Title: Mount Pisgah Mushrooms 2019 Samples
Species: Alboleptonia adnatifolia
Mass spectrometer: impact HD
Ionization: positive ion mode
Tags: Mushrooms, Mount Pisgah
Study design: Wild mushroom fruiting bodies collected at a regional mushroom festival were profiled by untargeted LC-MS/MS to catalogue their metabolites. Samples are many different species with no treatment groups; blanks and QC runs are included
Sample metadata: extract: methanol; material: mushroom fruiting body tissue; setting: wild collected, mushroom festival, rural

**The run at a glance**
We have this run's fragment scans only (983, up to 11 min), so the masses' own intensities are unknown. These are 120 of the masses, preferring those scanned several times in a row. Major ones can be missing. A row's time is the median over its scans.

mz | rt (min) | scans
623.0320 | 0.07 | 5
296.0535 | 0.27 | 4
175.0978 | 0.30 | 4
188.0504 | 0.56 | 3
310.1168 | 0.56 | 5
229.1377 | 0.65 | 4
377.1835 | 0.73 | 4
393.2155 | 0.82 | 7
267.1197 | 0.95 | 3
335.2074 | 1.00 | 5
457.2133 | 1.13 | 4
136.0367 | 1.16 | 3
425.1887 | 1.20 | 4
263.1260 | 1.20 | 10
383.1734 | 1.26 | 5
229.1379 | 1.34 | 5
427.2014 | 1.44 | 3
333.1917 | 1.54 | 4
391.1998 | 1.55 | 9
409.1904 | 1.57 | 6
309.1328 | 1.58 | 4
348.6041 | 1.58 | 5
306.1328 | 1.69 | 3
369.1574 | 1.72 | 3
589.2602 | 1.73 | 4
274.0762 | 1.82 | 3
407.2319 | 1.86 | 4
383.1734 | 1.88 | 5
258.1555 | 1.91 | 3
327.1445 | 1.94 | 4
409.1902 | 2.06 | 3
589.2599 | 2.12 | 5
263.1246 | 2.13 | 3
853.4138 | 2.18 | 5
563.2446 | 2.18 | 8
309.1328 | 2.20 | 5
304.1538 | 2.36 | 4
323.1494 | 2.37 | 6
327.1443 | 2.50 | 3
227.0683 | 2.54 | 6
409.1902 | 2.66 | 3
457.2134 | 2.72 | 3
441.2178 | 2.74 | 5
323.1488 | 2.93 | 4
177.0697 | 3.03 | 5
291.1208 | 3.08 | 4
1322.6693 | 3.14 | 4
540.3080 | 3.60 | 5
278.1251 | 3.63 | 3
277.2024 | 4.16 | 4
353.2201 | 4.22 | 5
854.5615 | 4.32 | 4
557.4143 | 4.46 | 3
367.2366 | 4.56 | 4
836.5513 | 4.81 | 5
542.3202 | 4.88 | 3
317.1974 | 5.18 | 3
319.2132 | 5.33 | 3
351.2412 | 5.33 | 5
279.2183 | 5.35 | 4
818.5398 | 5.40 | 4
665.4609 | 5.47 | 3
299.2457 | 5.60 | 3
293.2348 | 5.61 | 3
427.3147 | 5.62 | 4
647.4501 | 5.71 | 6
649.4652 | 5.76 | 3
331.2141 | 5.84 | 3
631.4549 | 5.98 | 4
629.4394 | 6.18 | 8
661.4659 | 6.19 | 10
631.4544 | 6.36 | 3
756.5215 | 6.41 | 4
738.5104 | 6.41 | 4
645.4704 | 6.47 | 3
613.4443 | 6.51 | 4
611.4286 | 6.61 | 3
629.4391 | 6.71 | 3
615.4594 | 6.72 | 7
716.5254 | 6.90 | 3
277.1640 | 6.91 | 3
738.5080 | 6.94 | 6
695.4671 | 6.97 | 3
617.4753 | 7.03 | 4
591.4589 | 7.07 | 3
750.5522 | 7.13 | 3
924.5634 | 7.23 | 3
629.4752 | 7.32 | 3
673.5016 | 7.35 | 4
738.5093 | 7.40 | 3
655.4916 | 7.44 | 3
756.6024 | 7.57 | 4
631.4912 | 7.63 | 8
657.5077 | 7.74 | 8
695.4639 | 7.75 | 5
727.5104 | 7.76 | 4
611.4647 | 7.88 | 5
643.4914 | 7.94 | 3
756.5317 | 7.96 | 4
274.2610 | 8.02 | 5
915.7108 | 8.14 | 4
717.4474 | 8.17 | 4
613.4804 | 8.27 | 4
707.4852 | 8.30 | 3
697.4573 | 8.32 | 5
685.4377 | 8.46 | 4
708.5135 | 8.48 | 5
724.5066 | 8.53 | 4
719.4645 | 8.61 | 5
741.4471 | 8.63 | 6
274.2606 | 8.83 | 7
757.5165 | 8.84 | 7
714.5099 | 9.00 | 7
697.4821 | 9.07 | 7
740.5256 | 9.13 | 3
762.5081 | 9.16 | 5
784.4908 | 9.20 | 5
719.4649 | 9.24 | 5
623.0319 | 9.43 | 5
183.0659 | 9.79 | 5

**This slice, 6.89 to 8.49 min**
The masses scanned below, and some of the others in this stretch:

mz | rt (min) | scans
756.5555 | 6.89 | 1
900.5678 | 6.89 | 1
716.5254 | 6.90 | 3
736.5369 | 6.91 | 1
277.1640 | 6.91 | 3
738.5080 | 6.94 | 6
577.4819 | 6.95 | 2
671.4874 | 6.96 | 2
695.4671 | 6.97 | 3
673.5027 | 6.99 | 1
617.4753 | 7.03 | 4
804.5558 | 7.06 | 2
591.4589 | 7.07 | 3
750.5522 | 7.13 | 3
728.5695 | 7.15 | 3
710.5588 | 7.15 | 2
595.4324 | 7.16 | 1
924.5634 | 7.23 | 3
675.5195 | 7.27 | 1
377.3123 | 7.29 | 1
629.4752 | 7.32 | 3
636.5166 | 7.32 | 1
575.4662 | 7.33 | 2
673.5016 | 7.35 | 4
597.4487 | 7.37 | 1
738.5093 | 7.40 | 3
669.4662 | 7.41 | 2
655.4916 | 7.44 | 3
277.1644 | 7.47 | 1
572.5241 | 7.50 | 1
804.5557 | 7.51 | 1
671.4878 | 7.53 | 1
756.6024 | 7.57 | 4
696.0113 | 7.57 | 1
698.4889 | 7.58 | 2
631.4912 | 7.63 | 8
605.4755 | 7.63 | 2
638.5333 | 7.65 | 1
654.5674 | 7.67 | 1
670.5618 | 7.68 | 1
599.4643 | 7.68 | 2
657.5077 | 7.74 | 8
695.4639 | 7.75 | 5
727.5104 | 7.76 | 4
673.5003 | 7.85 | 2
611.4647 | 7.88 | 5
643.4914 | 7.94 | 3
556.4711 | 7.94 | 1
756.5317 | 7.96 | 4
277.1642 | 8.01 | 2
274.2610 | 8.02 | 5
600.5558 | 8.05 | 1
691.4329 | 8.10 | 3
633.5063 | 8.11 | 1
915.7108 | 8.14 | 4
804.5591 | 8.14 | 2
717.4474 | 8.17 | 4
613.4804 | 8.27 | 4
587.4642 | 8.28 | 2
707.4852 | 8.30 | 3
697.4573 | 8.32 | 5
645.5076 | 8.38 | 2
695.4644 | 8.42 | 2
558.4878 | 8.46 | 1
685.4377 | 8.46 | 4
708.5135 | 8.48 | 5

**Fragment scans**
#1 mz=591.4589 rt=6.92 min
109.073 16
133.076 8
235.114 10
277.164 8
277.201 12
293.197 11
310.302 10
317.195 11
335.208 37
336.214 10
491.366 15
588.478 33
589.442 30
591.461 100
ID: By mass alone: 133.076 C8H9N2+.

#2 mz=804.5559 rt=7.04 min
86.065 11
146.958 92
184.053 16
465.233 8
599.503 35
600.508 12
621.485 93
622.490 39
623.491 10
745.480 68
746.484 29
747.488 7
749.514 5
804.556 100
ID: Neutral losses: C3H9N to 745.480. A weak lead: PC 36:4, C44H80NO8P, [M+Na]+. This scan alone may not settle the call. Confidence 0.54.

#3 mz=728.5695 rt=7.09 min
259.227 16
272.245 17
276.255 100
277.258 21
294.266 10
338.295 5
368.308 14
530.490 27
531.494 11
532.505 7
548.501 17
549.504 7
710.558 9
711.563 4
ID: Tentative composition C41H78NO9+. This scan alone may not settle the call.

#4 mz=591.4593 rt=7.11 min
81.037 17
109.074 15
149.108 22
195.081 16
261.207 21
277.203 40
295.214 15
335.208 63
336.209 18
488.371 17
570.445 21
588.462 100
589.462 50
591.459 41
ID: No confident match or formula.

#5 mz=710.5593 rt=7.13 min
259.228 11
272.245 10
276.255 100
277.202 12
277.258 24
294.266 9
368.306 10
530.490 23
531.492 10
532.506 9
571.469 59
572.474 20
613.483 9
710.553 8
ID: Tentative composition C41H76NO8+. This scan alone may not settle the call.

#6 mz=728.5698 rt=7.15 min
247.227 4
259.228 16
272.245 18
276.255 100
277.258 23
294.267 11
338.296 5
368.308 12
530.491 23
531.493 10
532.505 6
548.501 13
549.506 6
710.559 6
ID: Tentative composition C41H78NO9+. This scan alone may not settle the call.

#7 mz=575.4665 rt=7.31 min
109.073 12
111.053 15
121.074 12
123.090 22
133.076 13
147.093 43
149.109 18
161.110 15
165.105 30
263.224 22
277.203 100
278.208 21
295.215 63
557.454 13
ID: Neutral losses: H2O to 557.454. By mass alone: 133.076 C8H9N2+.

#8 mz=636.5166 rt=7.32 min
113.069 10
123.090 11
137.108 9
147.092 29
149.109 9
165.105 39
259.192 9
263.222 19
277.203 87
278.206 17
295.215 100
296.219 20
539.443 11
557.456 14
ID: By mass alone: 137.108 C8H13N2+.

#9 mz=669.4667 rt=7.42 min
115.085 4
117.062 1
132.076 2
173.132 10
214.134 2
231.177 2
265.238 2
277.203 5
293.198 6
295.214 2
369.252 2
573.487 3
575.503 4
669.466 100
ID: By mass alone: 173.132 C13H17+.

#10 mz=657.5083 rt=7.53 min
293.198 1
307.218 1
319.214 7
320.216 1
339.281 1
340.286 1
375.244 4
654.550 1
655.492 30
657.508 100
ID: Tentative composition C39H70NaO6+. This spectrum alone may not be enough to confirm it.

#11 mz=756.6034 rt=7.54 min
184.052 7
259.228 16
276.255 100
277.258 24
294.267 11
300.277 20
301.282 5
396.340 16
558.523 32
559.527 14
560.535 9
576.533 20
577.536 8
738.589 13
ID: Neutral losses: H2O to 738.589. Tentative composition C43H82NO9+. This scan alone may not settle the call.

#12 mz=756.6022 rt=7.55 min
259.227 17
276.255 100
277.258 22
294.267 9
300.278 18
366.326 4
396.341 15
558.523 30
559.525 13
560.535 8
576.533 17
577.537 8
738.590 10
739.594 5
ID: Neutral losses: H2O to 738.590. Tentative composition C43H82NO9+. This scan alone may not settle the call.

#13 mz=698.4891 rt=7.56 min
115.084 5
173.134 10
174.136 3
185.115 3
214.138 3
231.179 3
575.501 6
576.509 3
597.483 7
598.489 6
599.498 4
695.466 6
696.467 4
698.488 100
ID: Unassigned.

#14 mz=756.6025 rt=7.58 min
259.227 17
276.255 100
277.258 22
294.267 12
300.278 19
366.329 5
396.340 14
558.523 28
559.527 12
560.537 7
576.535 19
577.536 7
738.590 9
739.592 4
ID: Neutral losses: C6H12O6 to 576.535. Tentative composition C43H82NO9+. This scan alone may not settle the call.

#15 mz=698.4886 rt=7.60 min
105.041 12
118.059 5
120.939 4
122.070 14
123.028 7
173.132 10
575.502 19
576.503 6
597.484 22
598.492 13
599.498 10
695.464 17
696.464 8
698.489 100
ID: By mass alone: 173.132 C13H17+.

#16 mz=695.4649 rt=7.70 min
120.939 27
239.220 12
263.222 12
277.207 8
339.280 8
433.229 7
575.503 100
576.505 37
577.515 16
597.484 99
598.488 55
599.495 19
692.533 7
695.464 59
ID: Probably PA 34:2, C37H69O8P, as [M+Na]+. Confidence 0.88.

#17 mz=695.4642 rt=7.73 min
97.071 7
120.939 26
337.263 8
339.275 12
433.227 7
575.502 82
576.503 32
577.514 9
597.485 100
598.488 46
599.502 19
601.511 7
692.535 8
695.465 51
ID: Neutral losses: H3PO4 to 597.485. Probably PA 34:2, C37H69O8P, as [M+Na]+. Confidence 0.88.

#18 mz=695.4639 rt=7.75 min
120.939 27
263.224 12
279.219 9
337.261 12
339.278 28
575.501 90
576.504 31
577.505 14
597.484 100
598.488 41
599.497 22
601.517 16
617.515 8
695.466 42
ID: Neutral losses: H3PO4 to 597.484. Probably PA 34:2, C37H69O8P, as [M+Na]+. Confidence 0.88.

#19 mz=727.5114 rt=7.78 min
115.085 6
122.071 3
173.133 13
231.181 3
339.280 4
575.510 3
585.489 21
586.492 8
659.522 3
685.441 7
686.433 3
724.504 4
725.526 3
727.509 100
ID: By mass alone: 173.133 C13H17+, 122.071 C6H8N3+.

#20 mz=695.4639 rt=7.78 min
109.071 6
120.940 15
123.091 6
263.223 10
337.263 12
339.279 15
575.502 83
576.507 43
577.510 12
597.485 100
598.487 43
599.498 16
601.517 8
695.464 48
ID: Neutral losses: H3PO4 to 597.485. Probably PA 34:2, C37H69O8P, as [M+Na]+. Confidence 0.88.

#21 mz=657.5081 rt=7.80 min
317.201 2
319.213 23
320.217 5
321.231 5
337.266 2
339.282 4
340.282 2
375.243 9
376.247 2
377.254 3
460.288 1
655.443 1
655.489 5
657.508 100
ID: Tentative composition C39H70NaO6+. This spectrum alone may not be enough to confirm it.

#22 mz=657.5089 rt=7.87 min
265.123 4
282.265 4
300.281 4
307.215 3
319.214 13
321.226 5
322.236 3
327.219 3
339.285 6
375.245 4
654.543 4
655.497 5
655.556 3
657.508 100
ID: Tentative composition C39H70NaO6+. This spectrum alone may not be enough to confirm it.

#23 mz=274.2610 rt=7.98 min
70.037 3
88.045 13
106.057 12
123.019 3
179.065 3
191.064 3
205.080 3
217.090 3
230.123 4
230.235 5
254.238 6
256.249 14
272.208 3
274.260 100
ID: Neutral losses: H2O to 256.249.

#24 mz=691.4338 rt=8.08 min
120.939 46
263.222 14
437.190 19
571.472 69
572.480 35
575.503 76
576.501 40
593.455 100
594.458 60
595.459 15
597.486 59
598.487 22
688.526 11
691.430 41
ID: Neutral losses: H3PO4 to 593.455. Ion C37H65NaO8P+, likely [M+Na]+ of C37H65O8P; structure open.

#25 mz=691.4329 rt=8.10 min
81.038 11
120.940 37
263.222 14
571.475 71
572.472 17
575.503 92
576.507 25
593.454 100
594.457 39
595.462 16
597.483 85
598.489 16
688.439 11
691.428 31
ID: Neutral losses: H3PO4 to 593.454. Ion C37H65NaO8P+, likely [M+Na]+ of C37H65O8P; structure open. Some main peaks are unassigned, so the spectrum may be mixed.

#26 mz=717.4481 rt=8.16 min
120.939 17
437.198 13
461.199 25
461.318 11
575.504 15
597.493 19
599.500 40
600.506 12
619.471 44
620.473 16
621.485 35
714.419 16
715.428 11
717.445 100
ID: Neutral losses: H3PO4 to 619.471. Tentative composition C39H67NaO8P+. This scan alone may not settle the call.

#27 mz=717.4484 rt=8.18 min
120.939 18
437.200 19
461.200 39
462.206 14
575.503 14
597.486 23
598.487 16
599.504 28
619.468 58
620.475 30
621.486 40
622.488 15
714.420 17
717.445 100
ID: Neutral losses: H3PO4 to 619.468. Probably PA 36:5, C39H67O8P, as [M+Na]+.

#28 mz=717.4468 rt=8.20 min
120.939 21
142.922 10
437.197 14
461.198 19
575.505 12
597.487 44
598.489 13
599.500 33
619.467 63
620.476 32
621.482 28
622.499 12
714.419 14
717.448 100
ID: Neutral losses: H3PO4 to 619.467. A weak lead: PA 36:5, C39H67O8P, [M+Na]+.

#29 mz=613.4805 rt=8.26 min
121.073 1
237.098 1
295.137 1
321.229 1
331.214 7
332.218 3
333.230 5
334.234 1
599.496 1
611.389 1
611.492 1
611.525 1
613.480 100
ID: Formula candidates: C34H65N2O7+ 0.20.

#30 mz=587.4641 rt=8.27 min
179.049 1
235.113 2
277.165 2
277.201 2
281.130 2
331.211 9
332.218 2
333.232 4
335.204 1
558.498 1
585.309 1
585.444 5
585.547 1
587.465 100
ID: Formula candidates: C32H63N2O7+ 0.26.

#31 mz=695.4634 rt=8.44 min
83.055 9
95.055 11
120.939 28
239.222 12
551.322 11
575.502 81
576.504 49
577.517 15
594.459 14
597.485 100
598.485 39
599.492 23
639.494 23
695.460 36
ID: Neutral losses: H3PO4 to 597.485. Ion C37H69NaO8P+, likely [M+Na]+ of C37H69O8P; structure open.

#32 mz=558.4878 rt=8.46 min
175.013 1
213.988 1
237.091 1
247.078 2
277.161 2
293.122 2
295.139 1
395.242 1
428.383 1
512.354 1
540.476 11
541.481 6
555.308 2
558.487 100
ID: Neutral losses: H2O to 540.476. Ion formula C36H64NO3+; adduct and structure open. This scan alone may not settle the call.

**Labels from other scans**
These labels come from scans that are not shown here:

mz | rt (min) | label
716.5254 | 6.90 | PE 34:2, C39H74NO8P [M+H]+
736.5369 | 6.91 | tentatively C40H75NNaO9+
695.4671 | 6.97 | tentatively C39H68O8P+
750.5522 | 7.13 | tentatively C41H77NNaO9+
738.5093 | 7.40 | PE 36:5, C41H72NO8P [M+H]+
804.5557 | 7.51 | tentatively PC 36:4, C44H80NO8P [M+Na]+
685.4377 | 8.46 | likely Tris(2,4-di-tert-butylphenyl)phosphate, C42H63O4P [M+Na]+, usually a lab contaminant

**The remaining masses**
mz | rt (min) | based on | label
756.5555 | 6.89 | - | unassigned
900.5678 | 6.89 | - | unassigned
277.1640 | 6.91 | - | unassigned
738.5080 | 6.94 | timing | probably [M+Na]+ of the molecule that gives 716.5254 (PE 34:2)
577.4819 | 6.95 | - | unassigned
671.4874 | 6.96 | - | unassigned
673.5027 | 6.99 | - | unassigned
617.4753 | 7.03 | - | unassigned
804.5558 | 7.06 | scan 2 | tentatively PC 36:4, C44H80NO8P [M+Na]+
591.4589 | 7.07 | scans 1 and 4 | unassigned
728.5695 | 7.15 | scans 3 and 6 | tentatively C41H78NO9+
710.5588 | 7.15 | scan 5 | tentatively C41H76NO8+
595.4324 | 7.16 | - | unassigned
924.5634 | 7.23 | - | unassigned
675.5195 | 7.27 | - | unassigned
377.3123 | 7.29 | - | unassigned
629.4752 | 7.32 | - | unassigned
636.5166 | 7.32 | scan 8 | unassigned
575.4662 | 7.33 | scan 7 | unassigned
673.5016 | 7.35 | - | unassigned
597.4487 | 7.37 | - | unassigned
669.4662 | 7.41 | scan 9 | unassigned
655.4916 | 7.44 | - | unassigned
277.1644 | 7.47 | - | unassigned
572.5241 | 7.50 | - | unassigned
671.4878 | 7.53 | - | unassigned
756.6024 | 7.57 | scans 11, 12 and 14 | tentatively C43H82NO9+
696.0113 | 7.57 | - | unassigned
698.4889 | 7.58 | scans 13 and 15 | unassigned
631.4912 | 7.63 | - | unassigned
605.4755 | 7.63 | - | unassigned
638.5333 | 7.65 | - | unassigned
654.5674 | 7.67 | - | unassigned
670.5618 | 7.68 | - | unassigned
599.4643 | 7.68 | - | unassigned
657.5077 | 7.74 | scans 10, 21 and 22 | tentatively C39H70NaO6+
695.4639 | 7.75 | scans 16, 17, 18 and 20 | likely PA 34:2, C37H69O8P [M+Na]+
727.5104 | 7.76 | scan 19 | unassigned
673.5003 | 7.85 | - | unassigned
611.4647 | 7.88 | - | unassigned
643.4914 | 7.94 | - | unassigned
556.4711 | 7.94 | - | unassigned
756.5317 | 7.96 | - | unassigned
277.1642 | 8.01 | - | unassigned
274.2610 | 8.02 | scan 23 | unassigned
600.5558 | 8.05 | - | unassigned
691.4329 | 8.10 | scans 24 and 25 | probably C37H65O8P [M+Na]+
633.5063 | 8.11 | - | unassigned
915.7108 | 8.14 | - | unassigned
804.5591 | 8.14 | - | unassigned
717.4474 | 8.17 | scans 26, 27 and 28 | likely PA 36:5, C39H67O8P [M+Na]+
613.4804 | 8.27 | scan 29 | unassigned
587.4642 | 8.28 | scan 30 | unassigned
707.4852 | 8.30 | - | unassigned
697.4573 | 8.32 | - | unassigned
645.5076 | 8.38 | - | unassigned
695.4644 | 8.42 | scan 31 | probably C37H69O8P [M+Na]+
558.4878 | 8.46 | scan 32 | probably C36H64NO3+
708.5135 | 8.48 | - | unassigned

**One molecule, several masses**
- At 6.90 min, 2 masses probably come from one molecule, PE 34:2 (C39H74NO8P): 716.5254 [M+H]+ and 738.5080 [M+Na]+.